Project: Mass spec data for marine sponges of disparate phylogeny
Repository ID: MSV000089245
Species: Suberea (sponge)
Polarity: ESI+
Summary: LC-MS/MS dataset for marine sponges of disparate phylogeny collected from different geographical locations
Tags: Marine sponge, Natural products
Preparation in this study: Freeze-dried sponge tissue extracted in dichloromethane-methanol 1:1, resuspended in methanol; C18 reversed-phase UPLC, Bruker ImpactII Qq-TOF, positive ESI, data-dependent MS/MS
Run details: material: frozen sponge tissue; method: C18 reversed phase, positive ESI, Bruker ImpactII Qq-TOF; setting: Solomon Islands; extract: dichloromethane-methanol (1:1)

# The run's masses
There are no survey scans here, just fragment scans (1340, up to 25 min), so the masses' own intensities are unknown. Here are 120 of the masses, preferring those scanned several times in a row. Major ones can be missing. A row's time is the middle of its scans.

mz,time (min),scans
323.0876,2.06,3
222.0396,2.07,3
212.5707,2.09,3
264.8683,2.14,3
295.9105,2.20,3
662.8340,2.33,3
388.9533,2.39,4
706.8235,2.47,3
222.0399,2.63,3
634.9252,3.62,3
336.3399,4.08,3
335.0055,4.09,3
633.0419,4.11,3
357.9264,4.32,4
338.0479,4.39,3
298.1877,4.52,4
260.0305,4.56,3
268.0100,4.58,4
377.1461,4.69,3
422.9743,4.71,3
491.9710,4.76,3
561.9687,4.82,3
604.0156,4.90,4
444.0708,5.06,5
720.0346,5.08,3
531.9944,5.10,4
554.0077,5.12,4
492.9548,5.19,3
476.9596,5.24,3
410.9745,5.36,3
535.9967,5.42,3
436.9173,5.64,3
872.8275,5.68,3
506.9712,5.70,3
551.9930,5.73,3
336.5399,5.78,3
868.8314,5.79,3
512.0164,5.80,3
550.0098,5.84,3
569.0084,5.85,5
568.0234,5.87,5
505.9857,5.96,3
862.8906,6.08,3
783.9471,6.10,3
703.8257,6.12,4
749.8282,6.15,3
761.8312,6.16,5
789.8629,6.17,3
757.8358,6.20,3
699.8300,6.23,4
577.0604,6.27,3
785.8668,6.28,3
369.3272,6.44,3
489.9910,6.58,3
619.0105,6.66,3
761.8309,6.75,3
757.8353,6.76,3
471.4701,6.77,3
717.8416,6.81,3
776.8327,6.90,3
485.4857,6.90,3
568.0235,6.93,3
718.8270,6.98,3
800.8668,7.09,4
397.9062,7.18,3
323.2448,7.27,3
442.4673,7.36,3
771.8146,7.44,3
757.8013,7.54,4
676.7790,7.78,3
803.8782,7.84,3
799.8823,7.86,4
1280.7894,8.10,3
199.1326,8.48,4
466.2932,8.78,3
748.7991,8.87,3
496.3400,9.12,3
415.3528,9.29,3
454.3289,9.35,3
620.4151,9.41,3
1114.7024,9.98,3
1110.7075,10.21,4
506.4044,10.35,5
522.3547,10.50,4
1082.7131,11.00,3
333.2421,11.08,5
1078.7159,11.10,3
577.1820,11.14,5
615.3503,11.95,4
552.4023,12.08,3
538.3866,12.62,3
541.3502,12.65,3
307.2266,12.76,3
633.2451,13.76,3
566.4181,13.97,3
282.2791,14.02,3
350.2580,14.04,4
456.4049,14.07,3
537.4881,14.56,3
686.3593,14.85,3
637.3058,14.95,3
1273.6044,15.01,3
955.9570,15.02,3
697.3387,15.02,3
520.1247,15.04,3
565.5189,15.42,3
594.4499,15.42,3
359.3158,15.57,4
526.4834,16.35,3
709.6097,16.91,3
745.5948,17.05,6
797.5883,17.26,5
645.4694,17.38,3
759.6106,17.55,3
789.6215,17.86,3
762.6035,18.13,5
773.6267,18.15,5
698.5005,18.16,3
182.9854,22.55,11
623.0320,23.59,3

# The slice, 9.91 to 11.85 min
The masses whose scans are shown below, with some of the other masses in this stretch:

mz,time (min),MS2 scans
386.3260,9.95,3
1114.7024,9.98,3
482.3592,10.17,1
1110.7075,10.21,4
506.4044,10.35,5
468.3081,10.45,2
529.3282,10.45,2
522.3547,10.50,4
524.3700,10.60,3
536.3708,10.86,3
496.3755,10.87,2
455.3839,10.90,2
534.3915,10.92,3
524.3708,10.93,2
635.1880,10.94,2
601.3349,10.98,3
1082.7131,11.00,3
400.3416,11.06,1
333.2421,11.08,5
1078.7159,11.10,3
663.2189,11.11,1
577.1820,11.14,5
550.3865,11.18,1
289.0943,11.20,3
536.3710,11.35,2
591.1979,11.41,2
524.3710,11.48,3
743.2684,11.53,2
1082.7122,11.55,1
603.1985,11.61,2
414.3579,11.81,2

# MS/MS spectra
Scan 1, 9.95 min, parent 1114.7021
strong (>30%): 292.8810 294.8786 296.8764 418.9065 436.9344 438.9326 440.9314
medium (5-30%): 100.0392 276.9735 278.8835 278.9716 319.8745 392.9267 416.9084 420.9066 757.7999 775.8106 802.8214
By mass alone: 100.0392 C4H6NO2+.

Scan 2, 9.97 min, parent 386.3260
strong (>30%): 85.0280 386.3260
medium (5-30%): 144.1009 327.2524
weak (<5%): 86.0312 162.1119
Lipid: CAR 15:0 (C22H43NO4, [M+H]+).
Peak formulas, by exact mass:
- 85.0280 C4H5O2+
- 144.1009 C7H14NO2+
- 162.1119 C7H16NO3+
- 327.2524 C19H35O4+ (loss of C3H9N)
- 386.3260 C22H44NO4+ precursor

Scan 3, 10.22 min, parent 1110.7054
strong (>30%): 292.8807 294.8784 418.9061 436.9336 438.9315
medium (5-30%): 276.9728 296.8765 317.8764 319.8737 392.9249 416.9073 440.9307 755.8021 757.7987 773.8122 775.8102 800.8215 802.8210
No confident match or formula.

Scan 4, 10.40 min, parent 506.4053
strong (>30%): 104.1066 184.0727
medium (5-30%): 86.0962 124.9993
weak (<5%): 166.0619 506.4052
By mass alone: 104.1066 C5H14NO+, 86.0962 C5H12N+. Possible markers: 104.1066 (choline).

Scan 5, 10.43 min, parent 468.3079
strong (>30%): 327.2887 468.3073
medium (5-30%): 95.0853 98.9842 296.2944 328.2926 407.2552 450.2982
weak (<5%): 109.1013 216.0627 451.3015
[M+H]+ of LPE 17:0, C22H46NO7P (rule-based lipid annotation).
Peak formulas, by exact mass:
- 95.0853 C7H11+
- 98.9842 H4O4P+
- 109.1013 C8H13+
- 216.0627 C5H15NO6P+
- 296.2944 C19H38NO+ (loss of C3H9O6P)
- 327.2887 C20H39O3+ (loss of C2H8NO4P)
- 407.2552 C20H40O6P+ (loss of C2H7NO)
- 450.2982 C22H45NO6P+ (loss of H2O)
- 468.3073 C22H47NO7P+ precursor

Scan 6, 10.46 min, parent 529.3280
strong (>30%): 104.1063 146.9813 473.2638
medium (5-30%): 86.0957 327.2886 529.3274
Losses from the precursor: C4H8 to 473.2638. By mass alone: 104.1063 C5H14NO+, 86.0957 C5H12N+. Possible markers: 104.1063 (choline).

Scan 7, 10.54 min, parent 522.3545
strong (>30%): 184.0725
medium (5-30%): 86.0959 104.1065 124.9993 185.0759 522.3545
lysophosphatidylcholine; LPC 18:1; C26H52NO7P; [M+H]+.
Peak formulas, by exact mass:
- 86.0959 C5H12N+
- 104.1065 C5H14NO+
- 124.9993 C2H6O4P+
- 184.0725 C5H15NO4P+
- 522.3545 C26H53NO7P+ precursor

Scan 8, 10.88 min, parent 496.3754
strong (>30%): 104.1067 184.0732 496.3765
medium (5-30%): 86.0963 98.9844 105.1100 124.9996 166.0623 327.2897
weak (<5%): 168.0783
Likely the lipid LPC O-17:0 (C25H54NO6P, [M+H]+).
Peak formulas, by exact mass:
- 86.0963 C5H12N+
- 98.9844 H4O4P+
- 104.1067 C5H14NO+
- 124.9996 C2H6O4P+
- 166.0623 C5H13NO3P+
- 168.0783 C5H15NO3P+
- 184.0732 C5H15NO4P+
- 327.2897 C20H39O3+
- 496.3765 C25H55NO6P+ precursor

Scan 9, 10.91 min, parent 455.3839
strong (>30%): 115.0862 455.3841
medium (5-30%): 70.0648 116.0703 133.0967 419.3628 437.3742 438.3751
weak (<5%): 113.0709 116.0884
C26H51N2O4+; most likely C26H50N2O4 as [M+H]+. No structure assigned.
Peak formulas, by exact mass:
- 70.0648 C4H8N+
- 113.0709 C5H9N2O+
- 115.0862 C5H11N2O+
- 116.0703 C5H10NO2+
- 133.0967 C5H13N2O2+
- 419.3628 C26H47N2O2+ (loss of 2 H2O)
- 437.3742 C26H49N2O3+ (loss of H2O)
- 455.3841 C26H51N2O4+ precursor

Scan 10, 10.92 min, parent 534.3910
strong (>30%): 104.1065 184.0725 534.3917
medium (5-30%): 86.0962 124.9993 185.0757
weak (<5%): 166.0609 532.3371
C28H57NO6P+; most likely C28H56NO6P as [M+H]+. No structure assigned. Class: Glycerophospholipids.
Peak formulas, by exact mass:
- 86.0962 C5H12N+
- 104.1065 C5H14NO+
- 124.9993 C2H6O4P+
- 184.0725 C5H15NO4P+
- 534.3917 C28H57NO6P+ precursor

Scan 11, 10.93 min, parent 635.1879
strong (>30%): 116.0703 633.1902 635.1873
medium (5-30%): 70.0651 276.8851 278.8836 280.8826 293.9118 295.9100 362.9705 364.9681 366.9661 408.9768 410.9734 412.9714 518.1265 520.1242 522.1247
By mass alone: 116.0703 C5H10NO2+, 70.0651 C4H8N+. Possible markers: 70.0651 (proline immonium).

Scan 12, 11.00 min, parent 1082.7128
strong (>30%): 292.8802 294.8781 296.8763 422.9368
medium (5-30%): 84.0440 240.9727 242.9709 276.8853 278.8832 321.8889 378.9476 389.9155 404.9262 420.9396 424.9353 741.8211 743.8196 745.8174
Ion formula probably C62H100NO14+. Another ion of the same compound would help confirm this. Some main peaks are unassigned, so the spectrum may be mixed.

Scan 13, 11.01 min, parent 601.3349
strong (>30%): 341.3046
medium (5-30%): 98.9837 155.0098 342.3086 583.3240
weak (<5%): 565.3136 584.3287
Likely the lipid LPI 18:0 (C27H53O12P, [M+H]+).
Peak formulas, by exact mass:
- 98.9837 H4O4P+
- 155.0098 C3H8O5P+
- 341.3046 C21H41O3+
- 565.3136 C27H50O10P+ (loss of 2 H2O)
- 583.3240 C27H52O11P+ (loss of H2O)

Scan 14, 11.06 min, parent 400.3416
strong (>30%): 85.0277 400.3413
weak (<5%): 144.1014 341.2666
The ion is C23H46NO4+. Class: Fatty Acyls.
Peak formulas, by exact mass:
- 85.0277 C4H5O2+
- 144.1014 C7H14NO2+
- 400.3413 C23H46NO4+ precursor

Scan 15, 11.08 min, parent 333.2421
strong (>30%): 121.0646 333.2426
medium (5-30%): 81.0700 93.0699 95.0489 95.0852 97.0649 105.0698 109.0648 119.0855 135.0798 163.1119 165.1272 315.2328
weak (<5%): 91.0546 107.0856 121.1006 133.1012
The ion is C21H33O3+.
Peak formulas, by exact mass:
- 81.0700 C6H9+
- 91.0546 C7H7+
- 93.0699 C7H9+
- 95.0489 C6H7O+
- 95.0852 C7H11+
- 97.0649 C6H9O+
- 105.0698 C8H9+
- 107.0856 C8H11+
- 109.0648 C7H9O+
- 119.0855 C9H11+
- 121.0646 C8H9O+
- 121.1006 C9H13+
- 133.1012 C10H13+
- 135.0798 C9H11O+ (loss of C12H22O2)
- 163.1119 C11H15O+ (loss of C10H18O2)
- 165.1272 C11H17O+ (loss of C10H16O2)
- 333.2426 C21H33O3+ precursor

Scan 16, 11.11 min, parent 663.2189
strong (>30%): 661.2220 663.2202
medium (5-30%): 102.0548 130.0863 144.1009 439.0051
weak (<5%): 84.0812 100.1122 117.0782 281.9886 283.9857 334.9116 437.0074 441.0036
By mass alone: 130.0863 C6H12NO2+, 102.0548 C4H8NO2+, 100.1122 C6H14N+, 84.0812 C5H10N+.

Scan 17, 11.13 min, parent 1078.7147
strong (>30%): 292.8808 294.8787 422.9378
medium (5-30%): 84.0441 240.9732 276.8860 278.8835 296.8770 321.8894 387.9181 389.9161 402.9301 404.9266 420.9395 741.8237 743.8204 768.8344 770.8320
By mass alone: 84.0441 C4H6NO+. Possible markers: 84.0441 (glutamate or glutamine fragment).

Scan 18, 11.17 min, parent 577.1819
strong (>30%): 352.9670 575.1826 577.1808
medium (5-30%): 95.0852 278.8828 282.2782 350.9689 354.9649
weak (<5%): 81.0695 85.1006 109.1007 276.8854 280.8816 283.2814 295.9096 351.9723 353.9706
By mass alone: 109.1007 C8H13+, 95.0852 C7H11+.

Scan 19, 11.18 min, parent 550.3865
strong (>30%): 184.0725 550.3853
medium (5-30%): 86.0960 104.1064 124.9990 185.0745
Lipid: LPC 20:1 (C28H56NO7P, [M+H]+). The chain is known only by its carbons and double bonds.
Peak formulas, by exact mass:
- 86.0960 C5H12N+
- 104.1064 C5H14NO+
- 124.9990 C2H6O4P+
- 184.0725 C5H15NO4P+
- 550.3853 C28H57NO7P+ precursor

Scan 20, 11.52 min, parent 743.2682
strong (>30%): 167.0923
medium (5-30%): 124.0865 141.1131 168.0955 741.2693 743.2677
By mass alone: 141.1131 C6H13N4+, 124.0865 C6H10N3+.

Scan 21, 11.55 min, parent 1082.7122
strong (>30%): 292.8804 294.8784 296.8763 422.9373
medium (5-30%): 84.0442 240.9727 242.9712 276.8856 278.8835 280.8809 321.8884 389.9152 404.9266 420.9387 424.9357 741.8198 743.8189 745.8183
Ion formula probably C62H100NO14+. Another ion of the same compound would help confirm this. Some main peaks are unassigned, so the spectrum may be mixed.

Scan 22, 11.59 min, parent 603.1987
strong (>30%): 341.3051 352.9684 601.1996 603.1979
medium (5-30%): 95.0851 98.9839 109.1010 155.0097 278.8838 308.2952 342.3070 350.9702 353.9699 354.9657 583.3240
By mass alone: 109.1010 C8H13+, 95.0851 C7H11+.

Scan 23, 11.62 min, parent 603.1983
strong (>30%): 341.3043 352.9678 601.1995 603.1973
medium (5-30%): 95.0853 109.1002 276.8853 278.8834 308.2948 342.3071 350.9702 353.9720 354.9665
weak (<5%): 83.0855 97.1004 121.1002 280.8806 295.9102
By mass alone: 95.0853 C7H11+, 83.0855 C6H11+.

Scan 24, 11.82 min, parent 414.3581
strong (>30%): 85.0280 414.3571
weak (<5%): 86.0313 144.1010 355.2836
The ion is C24H48NO4+. Class: Fatty Acyls.
Peak formulas, by exact mass:
- 85.0280 C4H5O2+
- 144.1010 C7H14NO2+
- 355.2836 C21H39O4+ (loss of C3H9N)
- 414.3571 C24H48NO4+ precursor

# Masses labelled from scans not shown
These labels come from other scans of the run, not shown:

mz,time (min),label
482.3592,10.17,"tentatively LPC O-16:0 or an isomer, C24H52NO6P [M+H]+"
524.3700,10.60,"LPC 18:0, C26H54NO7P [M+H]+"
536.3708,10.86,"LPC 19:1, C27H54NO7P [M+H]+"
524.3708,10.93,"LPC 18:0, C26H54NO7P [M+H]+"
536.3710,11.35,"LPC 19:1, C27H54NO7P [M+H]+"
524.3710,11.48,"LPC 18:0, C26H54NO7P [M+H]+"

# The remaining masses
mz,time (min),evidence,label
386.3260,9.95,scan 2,"CAR 15:0, C22H43NO4 [M+H]+"
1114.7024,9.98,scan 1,unknown
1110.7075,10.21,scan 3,unknown
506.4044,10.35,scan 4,unknown
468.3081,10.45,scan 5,"LPE 17:0, C22H46NO7P [M+H]+"
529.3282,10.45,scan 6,unknown
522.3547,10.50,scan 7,"LPC 18:1, C26H52NO7P [M+H]+"
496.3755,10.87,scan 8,"likely LPC O-17:0, C25H54NO6P [M+H]+"
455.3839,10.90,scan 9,probably C26H50N2O4 [M+H]+
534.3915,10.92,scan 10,probably C28H56NO6P [M+H]+
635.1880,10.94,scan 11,unknown
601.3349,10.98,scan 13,"likely LPI 18:0, C27H53O12P [M+H]+"
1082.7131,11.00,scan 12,tentatively C62H100NO14+ (the spectrum may be mixed)
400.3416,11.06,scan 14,C23H46NO4+
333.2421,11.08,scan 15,C21H33O3+
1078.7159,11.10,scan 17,unknown
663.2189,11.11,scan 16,unknown
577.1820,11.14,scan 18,unknown
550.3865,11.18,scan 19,"LPC 20:1, C28H56NO7P [M+H]+"
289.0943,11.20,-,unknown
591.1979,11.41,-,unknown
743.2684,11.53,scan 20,unknown
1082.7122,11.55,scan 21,tentatively C62H100NO14+ (the spectrum may be mixed)
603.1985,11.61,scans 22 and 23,unknown
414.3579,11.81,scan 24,C24H48NO4+